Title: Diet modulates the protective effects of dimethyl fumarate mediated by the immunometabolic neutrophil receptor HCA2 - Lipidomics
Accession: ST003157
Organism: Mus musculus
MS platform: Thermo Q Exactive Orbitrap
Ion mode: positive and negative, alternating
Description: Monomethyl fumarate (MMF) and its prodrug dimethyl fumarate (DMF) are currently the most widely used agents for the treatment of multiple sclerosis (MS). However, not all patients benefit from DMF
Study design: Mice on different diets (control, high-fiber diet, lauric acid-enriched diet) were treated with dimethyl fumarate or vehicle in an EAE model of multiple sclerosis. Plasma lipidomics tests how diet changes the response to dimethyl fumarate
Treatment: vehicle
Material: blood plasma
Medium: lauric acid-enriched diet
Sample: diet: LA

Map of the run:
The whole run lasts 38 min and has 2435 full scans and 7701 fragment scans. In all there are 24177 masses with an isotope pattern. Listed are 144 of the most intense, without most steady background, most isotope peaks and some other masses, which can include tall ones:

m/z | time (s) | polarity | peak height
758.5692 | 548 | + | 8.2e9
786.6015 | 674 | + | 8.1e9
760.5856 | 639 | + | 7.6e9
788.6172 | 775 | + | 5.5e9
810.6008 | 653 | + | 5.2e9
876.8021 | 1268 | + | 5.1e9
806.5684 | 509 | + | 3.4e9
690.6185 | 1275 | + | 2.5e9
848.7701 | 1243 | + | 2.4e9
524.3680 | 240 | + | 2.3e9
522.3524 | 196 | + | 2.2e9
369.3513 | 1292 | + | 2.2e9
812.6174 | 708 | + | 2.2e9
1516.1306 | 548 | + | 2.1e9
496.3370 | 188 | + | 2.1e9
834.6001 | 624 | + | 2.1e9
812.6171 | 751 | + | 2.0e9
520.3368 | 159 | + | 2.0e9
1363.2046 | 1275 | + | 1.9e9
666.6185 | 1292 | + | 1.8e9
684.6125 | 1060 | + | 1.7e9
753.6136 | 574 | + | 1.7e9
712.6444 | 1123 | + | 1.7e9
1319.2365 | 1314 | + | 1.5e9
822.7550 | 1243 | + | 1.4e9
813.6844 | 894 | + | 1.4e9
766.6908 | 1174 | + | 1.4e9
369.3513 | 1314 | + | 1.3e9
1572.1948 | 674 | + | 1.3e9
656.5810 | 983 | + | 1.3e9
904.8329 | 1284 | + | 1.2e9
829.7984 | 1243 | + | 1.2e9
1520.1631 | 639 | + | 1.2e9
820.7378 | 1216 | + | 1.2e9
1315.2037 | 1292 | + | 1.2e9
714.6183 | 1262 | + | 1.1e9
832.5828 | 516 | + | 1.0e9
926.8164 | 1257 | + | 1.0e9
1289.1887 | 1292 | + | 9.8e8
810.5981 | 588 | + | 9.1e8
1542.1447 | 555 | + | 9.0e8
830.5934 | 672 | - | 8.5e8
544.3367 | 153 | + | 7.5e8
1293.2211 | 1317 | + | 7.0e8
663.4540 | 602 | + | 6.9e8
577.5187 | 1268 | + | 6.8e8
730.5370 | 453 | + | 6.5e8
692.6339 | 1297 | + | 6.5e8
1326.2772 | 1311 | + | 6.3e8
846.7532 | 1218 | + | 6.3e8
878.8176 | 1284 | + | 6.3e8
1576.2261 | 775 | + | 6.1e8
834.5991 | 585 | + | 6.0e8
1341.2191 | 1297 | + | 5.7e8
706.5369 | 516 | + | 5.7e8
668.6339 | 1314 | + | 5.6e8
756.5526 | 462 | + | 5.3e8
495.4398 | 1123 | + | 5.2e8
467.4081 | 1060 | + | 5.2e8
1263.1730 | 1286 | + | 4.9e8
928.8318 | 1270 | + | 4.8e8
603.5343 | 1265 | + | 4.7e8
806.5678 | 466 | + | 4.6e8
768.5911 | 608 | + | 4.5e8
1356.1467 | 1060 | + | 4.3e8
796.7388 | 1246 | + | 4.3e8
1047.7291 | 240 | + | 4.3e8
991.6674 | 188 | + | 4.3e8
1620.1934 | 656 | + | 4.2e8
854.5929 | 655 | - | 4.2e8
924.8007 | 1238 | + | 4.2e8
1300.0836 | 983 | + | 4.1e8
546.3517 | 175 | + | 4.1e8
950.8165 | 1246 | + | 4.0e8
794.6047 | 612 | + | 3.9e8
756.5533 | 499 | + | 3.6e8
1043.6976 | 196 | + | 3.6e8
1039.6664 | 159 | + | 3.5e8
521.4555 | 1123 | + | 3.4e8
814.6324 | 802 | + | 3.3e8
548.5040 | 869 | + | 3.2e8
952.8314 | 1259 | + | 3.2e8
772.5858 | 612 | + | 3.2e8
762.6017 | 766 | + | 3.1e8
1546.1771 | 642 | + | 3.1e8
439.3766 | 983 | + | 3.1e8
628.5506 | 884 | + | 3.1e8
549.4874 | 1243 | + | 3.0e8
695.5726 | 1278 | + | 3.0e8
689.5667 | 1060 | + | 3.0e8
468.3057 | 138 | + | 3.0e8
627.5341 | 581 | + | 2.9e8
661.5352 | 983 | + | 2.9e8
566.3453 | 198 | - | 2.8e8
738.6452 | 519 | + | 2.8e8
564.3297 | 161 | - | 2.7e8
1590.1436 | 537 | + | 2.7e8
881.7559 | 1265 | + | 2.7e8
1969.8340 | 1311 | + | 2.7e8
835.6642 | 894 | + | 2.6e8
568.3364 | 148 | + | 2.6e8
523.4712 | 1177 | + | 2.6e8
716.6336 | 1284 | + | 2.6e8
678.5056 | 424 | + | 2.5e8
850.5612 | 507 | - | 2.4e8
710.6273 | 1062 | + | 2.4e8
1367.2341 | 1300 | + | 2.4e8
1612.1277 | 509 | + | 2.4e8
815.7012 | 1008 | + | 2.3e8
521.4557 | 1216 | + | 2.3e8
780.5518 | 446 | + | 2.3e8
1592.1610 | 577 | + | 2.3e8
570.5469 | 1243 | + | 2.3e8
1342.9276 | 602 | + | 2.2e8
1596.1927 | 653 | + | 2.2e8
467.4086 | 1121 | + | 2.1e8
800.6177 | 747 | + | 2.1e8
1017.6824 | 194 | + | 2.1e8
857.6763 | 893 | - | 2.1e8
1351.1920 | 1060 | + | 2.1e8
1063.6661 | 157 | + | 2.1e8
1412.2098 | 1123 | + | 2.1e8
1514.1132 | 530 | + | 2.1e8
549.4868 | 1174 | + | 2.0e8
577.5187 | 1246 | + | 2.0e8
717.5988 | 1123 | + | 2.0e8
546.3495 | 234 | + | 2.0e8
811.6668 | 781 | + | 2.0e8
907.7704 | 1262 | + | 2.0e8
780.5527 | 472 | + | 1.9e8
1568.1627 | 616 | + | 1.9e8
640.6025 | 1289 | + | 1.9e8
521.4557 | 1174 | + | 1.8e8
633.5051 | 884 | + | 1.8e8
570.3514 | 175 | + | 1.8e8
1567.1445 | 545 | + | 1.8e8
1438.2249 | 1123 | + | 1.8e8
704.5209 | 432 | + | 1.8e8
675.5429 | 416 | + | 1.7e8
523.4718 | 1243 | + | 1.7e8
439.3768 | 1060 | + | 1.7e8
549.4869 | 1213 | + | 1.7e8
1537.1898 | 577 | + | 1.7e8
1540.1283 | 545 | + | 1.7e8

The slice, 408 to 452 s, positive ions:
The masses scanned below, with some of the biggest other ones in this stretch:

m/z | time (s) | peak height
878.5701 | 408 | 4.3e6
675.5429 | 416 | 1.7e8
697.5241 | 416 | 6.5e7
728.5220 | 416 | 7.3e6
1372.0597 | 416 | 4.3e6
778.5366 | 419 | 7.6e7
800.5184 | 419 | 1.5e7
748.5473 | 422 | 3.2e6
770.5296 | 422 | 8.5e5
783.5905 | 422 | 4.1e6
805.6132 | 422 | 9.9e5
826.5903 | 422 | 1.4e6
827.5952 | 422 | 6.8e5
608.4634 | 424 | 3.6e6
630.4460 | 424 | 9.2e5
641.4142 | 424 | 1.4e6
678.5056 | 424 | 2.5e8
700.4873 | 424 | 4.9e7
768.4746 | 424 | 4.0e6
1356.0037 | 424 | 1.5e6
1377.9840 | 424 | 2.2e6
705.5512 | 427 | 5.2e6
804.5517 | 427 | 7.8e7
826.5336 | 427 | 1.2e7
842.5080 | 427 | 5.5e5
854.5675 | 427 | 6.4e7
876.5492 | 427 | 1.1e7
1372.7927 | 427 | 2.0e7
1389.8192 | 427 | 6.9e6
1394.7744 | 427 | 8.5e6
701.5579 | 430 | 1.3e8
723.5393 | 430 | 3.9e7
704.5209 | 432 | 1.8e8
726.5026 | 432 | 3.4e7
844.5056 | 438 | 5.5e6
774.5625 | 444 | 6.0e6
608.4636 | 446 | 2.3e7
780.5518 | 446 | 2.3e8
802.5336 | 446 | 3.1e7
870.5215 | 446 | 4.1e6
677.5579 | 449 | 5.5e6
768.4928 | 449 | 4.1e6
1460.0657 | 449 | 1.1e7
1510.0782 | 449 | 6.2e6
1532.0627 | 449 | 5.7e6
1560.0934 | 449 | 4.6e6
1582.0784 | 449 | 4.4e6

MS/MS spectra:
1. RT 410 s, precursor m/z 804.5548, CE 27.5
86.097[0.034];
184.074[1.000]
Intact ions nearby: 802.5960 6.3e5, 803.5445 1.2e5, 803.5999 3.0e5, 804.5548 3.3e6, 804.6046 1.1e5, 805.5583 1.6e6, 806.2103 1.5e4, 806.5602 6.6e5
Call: Lipid PC 38:7 (C46H78NO8P, [M+H]+); chains and positions are not fixed. Confidence 1.00.
Peak formulas, by exact mass:
- m/z 184.074 C5H15NO4P+

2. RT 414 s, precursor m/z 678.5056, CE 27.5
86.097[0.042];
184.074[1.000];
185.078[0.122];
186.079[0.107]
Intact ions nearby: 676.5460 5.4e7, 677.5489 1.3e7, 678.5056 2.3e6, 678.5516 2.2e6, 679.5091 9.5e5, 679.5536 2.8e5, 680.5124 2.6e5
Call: Level 3: PC 28:0 | C36H72NO8P | [M+H]+.
Peak formulas, by exact mass:
- m/z 184.074 C5H15NO4P+
- m/z 86.097 C5H12N+

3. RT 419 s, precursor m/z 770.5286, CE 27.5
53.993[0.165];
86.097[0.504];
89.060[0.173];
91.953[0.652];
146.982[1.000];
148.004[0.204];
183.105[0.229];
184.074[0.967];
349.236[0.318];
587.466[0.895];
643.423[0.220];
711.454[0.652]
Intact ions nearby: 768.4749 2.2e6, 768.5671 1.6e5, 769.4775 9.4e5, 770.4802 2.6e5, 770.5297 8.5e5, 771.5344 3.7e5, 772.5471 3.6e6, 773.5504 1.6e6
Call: Ion formula C40H78NNaO9P+; adduct and structure open. Confidence 0.93. Likely class: Glycerophospholipids. Another ion of the same compound would help confirm this.
Peak formulas, by exact mass:
- m/z 711.454 C37H69NaO9P+
- m/z 146.982 C2H5NaO4P+
- m/z 86.097 C5H12N+

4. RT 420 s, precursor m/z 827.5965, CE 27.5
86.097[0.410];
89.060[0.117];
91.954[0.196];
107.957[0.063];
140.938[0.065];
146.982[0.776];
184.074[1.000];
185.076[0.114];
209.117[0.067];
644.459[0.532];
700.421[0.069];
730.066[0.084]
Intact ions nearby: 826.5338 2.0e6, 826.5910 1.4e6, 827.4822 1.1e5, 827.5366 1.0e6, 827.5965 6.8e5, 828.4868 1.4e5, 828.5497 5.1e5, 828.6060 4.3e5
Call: Tentative composition C46H85NO9P+. What was isolated is the M+1 isotope of that ion. The spectrum may be mixed.

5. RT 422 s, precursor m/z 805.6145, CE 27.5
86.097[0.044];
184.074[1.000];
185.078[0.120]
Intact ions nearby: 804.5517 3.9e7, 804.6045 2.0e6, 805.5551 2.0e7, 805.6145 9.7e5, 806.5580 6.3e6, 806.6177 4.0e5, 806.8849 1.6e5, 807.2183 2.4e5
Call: A weak lead: PC O-36:2;O2, C44H86NO9P, [M+H]+. What was isolated is the M+1 isotope of that ion. Confidence 0.69. The spectrum may be mixed.

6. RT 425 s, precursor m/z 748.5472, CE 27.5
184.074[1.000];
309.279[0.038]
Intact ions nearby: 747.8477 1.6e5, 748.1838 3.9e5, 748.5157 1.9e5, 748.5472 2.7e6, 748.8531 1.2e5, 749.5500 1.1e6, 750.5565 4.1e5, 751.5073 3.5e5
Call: C40H79NO9P+; most likely C40H78NO9P as [M+H]+. No structure assigned. Confidence 0.79. Likely class: Glycerophospholipids.
Peak formulas, by exact mass:
- m/z 184.074 C5H15NO4P+

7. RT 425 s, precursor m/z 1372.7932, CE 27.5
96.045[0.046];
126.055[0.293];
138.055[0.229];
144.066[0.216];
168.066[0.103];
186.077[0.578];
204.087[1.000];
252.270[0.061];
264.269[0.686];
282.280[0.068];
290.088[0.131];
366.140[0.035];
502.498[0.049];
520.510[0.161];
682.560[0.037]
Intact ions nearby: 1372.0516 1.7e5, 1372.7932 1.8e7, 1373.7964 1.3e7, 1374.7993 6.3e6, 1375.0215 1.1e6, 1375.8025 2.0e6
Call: Tentatively CCCCCCCCCCCCCC=CC(O)C(COC1OC(CO)C(OC2OC(CO)C(OC3OC(CO)C(O)C(O)C3NC(C)=O)C(OC3(C(=O)O)CC(O)C(NC(=O)CO)C(C(O)C(O)CO)O3)C2O)C(O)C1O)NC(=O)CCCCCCCCCCCCCCC or a related isomer (C65H117N3O27, [M+H]+). Confidence 0.52. Likely class: Sphingolipids.
Possible structures for C65H117N3O27 [M+H]+ (probability):
- CCCCCCCCCCCCCC=CC(O)C(COC1OC(CO)C(OC2OC(CO)C(OC3OC(CO)C(O)C(O)C3NC(C)=O)C(OC3(C(=O)O)CC(O)C(NC(=O)CO)C(C(O)C(O)CO)O3)C2O)C(O)C1O)NC(=O)CCCCCCCCCCCCCCC, p=0.38
- other, p=0.62
Peak formulas, by exact mass:
- m/z 290.088 C11H16NO8+
- m/z 282.280 C18H36NO+
- m/z 264.269 C18H34N+
- m/z 252.270 C17H34N+
- m/z 204.087 C8H14NO5+
- m/z 186.077 C8H12NO4+
- m/z 168.066 C8H10NO3+
- m/z 144.066 C6H10NO3+
- m/z 138.055 C7H8NO2+
- m/z 126.055 C6H8NO2+
- m/z 96.045 C5H6NO+

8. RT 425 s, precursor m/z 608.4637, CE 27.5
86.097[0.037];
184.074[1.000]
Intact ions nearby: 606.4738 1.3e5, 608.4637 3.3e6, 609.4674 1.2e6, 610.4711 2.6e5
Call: C32H67NO7P+; most likely C32H66NO7P as [M+H]+. No structure assigned. Confidence 0.99. Likely class: Glycerophospholipids.
Peak formulas, by exact mass:
- m/z 184.074 C5H15NO4P+

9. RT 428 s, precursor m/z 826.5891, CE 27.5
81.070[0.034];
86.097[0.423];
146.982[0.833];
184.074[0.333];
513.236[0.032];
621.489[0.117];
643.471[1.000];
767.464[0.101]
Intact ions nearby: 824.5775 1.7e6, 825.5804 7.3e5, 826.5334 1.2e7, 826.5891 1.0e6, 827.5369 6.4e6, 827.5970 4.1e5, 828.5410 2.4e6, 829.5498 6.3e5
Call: Probably PC 38:4;O, C46H84NO9P, as [M+H]+. Confidence 0.74. The spectrum may be mixed.
Peak formulas, by exact mass:
- m/z 643.471 C36H68O7P+
- m/z 621.489 C34H70O7P+
- m/z 184.074 C5H15NO4P+
- m/z 86.097 C5H12N+

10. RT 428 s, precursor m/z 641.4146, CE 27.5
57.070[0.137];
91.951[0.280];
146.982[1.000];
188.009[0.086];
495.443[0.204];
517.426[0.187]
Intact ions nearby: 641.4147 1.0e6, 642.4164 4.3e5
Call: Tentative composition C34H66KO6S+. Another ion of the same compound would help confirm this. Much of the strong signal is not assigned to this ion.

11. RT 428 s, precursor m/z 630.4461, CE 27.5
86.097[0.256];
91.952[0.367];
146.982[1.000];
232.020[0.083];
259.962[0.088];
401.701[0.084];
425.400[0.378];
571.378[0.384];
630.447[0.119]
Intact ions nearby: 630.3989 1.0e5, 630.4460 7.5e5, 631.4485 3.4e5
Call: Appears at about the same time as scan 8, and the two masses fit one molecule, C32H66NO7P, as [M+H]+ there and [M+Na]+ here. That would make the ion C32H66NNaO7P+.
Peak formulas, by exact mass:
- m/z 630.447 C32H66NNaO7P+ precursor
- m/z 571.378 C29H57NaO7P+
- m/z 425.400 C27H53O3+
- m/z 146.982 C2H5NaO4P+
- m/z 86.097 C5H12N+

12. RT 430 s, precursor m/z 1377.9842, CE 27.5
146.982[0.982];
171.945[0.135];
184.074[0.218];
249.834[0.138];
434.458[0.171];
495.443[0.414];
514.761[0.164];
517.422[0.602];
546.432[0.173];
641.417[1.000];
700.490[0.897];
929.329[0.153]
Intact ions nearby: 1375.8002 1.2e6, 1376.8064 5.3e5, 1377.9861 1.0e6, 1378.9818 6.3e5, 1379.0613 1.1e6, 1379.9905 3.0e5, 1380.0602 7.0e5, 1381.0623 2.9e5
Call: This mass peaks at the same time as that of scan 2, and together they fit one molecule, C36H72NO8P, as [M+H]+ there and [2M+Na]+ here. So this ion is probably C72H144N2NaO16P2+.

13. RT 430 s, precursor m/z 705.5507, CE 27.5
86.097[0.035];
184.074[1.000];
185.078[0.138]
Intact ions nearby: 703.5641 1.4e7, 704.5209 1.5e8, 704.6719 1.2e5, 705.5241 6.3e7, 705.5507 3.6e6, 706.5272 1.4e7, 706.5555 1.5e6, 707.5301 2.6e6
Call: C38H78N2O7P+; most likely C38H77N2O7P as [M+H]+. No structure assigned. Confidence 0.74. The spectrum may be mixed.
Peak formulas, by exact mass:
- m/z 184.074 C5H15NO4P+

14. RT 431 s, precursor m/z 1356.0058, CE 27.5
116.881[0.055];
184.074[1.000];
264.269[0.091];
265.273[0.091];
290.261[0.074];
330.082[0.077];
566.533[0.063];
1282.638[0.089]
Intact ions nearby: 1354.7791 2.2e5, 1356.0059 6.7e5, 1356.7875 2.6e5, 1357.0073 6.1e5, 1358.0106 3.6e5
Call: This mass peaks at the same time as that of scan 2, and the two masses fit one molecule, C36H72NO8P, as [M+H]+ there and [2M+H]+ here. A weak lead: PC 28:0, C36H72NO8P, [2M+H]+. Another ion of the same compound would help confirm this. Confidence 0.62.
Peak formulas, by exact mass:
- m/z 264.269 C18H34N+
- m/z 184.074 C5H15NO4P+

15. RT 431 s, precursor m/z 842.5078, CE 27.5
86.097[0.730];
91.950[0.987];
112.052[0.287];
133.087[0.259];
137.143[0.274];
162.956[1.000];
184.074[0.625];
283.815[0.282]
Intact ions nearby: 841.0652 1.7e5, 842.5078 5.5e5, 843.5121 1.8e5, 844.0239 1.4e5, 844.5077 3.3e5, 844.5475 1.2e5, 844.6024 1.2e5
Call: This mass peaks at the same time as that of scan 1, and together they fit one molecule, C46H78NO8P, as [M+H]+ there and [M+K]+ here. Probably PC 38:7, C46H78NO8P, as [M+K]+. Another ion of the same compound would help confirm this. Confidence 0.74.
Peak formulas, by exact mass:
- m/z 162.956 C2H5KO4P+
- m/z 86.097 C5H12N+

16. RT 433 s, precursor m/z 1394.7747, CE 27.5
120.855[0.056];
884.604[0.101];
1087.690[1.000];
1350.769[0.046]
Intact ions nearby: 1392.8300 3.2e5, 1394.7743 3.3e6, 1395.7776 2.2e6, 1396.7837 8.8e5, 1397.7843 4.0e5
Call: Elutes with scan 7, and the two masses fit one molecule, C65H117N3O27, as [M+H]+ there and [M+Na]+ here. Tentatively CCCCCCCCCCCCCC=CC(O)C(COC1OC(CO)C(OC2OC(CO)C(OC3OC(CO)C(O)C(O)C3NC(C)=O)C(OC3(C(=O)O)CC(O)C(NC(=O)CO)C(C(O)C(O)CO)O3)C2O)C(O)C1O)NC(=O)CCCCCCCCCCCCCCC or a related isomer (C65H117N3O27, [M+Na]+). Confidence 0.51.
Possible structures for C65H117N3O27 [M+Na]+ (probability):
- CCCCCCCCCCCCCC=CC(O)C(COC1OC(CO)C(OC2OC(CO)C(OC3OC(CO)C(O)C(O)C3NC(C)=O)C(OC3(C(=O)O)CC(O)C(NC(=O)CO)C(C(O)C(O)CO)O3)C2O)C(O)C1O)NC(=O)CCCCCCCCCCCCCCC, p=0.30
- other, p=0.70

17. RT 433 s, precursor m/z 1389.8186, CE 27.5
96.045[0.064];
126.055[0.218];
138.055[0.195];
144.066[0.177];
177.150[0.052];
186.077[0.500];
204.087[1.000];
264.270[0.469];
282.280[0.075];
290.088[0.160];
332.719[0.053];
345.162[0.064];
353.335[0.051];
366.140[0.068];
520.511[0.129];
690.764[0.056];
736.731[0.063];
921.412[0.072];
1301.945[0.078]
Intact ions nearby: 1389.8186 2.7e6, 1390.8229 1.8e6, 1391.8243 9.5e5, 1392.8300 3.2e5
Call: Appears at about the same time as scan 7, and the two masses fit one molecule, C65H117N3O27, as [M+H]+ there and [M+NH4]+ here. The ion is then C65H121N4O27+.
Possible structures for C65H117N3O27 [M+NH4]+ (probability):
- CCCCCCCCCCCCCC=CC(O)C(COC1OC(CO)C(OC2OC(CO)C(OC3OC(CO)C(O)C(O)C3NC(C)=O)C(OC3(C(=O)O)CC(O)C(NC(=O)CO)C(C(O)C(O)CO)O3)C2O)C(O)C1O)NC(=O)CCCCCCCCCCCCCCC, p=0.17
- other, p=0.83
Peak formulas, by exact mass:
- m/z 290.088 C11H16NO8+
- m/z 282.280 C18H36NO+
- m/z 264.270 C18H34N+
- m/z 204.087 C8H14NO5+
- m/z 186.077 C8H12NO4+
- m/z 177.150 C9H21O3+
- m/z 144.066 C6H10NO3+
- m/z 138.055 C7H8NO2+
- m/z 126.055 C6H8NO2+
- m/z 96.045 C5H6NO+

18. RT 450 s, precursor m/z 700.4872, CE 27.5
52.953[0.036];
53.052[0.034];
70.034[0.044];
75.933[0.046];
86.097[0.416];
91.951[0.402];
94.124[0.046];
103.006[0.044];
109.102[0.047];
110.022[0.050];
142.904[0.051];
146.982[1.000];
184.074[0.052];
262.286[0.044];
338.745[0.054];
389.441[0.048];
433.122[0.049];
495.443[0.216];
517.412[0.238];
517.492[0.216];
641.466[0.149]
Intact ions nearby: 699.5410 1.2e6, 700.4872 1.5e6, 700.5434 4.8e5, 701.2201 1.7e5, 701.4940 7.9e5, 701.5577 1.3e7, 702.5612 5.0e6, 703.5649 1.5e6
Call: This mass peaks at the same time as that of scan 2, and together they fit one molecule, C36H72NO8P, as [M+H]+ there and [M+Na]+ here. A weak lead: PC 28:0, C36H72NO8P, [M+Na]+. Confidence 0.51.
Peak formulas, by exact mass:
- m/z 146.982 C2H5NaO4P+
- m/z 110.022 C3H5NNaO2+
- m/z 109.102 C8H13+
- m/z 86.097 C5H12N+

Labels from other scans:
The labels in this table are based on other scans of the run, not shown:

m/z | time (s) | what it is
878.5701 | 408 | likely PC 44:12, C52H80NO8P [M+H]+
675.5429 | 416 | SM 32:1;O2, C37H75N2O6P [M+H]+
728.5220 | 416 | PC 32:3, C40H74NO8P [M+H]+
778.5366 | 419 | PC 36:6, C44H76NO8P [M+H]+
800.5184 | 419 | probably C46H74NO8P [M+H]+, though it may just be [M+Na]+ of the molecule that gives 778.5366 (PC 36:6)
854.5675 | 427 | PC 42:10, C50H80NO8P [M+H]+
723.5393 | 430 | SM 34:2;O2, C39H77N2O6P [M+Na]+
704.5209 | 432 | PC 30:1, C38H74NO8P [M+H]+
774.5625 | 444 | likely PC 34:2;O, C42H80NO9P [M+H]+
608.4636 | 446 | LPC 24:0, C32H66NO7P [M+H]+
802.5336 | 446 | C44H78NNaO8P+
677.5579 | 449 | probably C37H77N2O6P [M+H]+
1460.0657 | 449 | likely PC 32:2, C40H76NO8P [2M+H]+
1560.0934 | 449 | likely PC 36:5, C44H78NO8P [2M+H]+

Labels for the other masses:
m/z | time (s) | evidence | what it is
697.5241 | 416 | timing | probably [M+Na]+ of the molecule that gives 675.5429 (SM 32:1;O2)
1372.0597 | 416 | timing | probably [2M+Na]+ of the molecule that gives 675.5429 (SM 32:1;O2)
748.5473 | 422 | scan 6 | probably C40H78NO9P [M+H]+
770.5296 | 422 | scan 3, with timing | probably [M+Na]+ of the molecule that gives 748.5473 (C40H78NO9P)
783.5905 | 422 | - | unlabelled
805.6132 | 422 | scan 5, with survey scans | probably an isotope peak of 804.6098
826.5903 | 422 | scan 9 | likely PC 38:4;O, C46H84NO9P [M+H]+ (the spectrum may be mixed)
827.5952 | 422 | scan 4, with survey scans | probably an isotope peak of 826.5903
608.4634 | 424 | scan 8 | probably C32H66NO7P [M+H]+
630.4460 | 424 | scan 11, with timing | probably [M+Na]+ of the molecule that gives 608.4634 (C32H66NO7P)
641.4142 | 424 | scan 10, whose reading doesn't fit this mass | unlabelled
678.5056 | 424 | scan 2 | PC 28:0, C36H72NO8P [M+H]+
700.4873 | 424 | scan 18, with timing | probably [M+Na]+ of the molecule that gives 678.5056 (PC 28:0)
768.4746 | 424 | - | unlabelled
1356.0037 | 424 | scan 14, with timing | probably [2M+H]+ of the molecule that gives 678.5056 (PC 28:0)
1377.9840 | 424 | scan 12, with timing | probably [2M+Na]+ of the molecule that gives 678.5056 (PC 28:0)
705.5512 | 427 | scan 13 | probably C38H77N2O7P [M+H]+ (the spectrum may be mixed)
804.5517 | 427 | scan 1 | PC 38:7, C46H78NO8P [M+H]+
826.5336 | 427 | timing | probably [M+Na]+ of the molecule that gives 804.5517 (PC 38:7)
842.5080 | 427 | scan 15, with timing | probably [M+K]+ of the molecule that gives 804.5517 (PC 38:7)
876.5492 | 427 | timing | probably [M+Na]+ of the molecule that gives 854.5675 (PC 42:10)
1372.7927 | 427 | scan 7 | tentatively CCCCCCCCCCCCCC=CC(O)C(COC1OC(CO)C(OC2OC(CO)C(OC3OC(CO)C(O)C(O)C3NC(C)=O)C(OC3(C(=O)O)CC(O)C(NC(=O)CO)C(C(O)C(O)CO)O3)C2O)C(O)C1O)NC(=O)CCCCCCCCCCCCCCC or an isomer, C65H117N3O27 [M+H]+
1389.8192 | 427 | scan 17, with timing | probably [M+NH4]+ of the molecule that gives 1372.7927 (C65H117N3O27)
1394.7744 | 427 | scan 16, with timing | probably [M+Na]+ of the molecule that gives 1372.7927 (C65H117N3O27)
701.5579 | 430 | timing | probably [M+H]+ of the molecule that gives 723.5393 (SM 34:2;O2)
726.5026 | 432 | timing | probably [M+Na]+ of the molecule that gives 704.5209 (PC 30:1)
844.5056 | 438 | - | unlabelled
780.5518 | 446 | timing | probably [M+H]+ of the molecule that gives 1560.0934 (likely PC 36:5)
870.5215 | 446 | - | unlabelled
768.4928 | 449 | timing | probably [M+K]+ of the molecule that gives 1460.0657 (likely PC 32:2)
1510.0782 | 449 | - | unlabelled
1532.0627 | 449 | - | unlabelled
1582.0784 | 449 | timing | probably [2M+Na]+ of the molecule that gives 1560.0934 (likely PC 36:5)

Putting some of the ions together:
- At 416 s, 3 masses probably come from one molecule, SM 32:1;O2 (C37H75N2O6P): 675.5429 [M+H]+, 697.5241 [M+Na]+ and 1372.0597 [2M+Na]+.
- At 422 s, 2 masses probably come from one molecule, C40H78NO9P: 748.5473 [M+H]+ and 770.5296 [M+Na]+.
- At 424 s, 4 masses probably come from one molecule, PC 28:0 (C36H72NO8P): 678.5056 [M+H]+, 700.4873 [M+Na]+, 1356.0037 [2M+H]+ and 1377.9840 [2M+Na]+.
- At 424 s, 2 masses probably come from one molecule, C32H66NO7P: 608.4634 [M+H]+ and 630.4460 [M+Na]+.
- At 427 s, 3 masses probably come from one molecule, PC 38:7 (C46H78NO8P): 804.5517 [M+H]+, 826.5336 [M+Na]+ and 842.5080 [M+K]+.
- At 427 s, 2 masses probably come from one molecule, PC 42:10 (C50H80NO8P): 854.5675 [M+H]+ and 876.5492 [M+Na]+.
- At 427 s, 3 masses probably come from one molecule, tentatively CCCCCCCCCCCCCC=CC(O)C(COC1OC(CO)C(OC2OC(CO)C(OC3OC(CO)C(O)C(O)C3NC(C)=O)C(OC3(C(=O)O)CC(O)C(NC(=O)CO)C(C(O)C(O)CO)O3)C2O)C(O)C1O)NC(=O)CCCCCCCCCCCCCCC or an isomer (C65H117N3O27): 1372.7927 [M+H]+, 1394.7744 [M+Na]+ and 1389.8192 [M+NH4]+.
- At 430 s, 2 masses probably come from one molecule, SM 34:2;O2 (C39H77N2O6P): 723.5393 [M+Na]+ and 701.5579 [M+H]+.
- At 432 s, 2 masses probably come from one molecule, PC 30:1 (C38H74NO8P): 704.5209 [M+H]+ and 726.5026 [M+Na]+.
- At 449 s, 2 masses probably come from one molecule, likely PC 32:2 (C40H76NO8P): 1460.0657 [2M+H]+ and 768.4928 [M+K]+.
- At 449 s, 3 masses probably come from one molecule, likely PC 36:5 (C44H78NO8P): 1560.0934 [2M+H]+, 780.5518 [M+H]+ and 1582.0784 [2M+Na]+.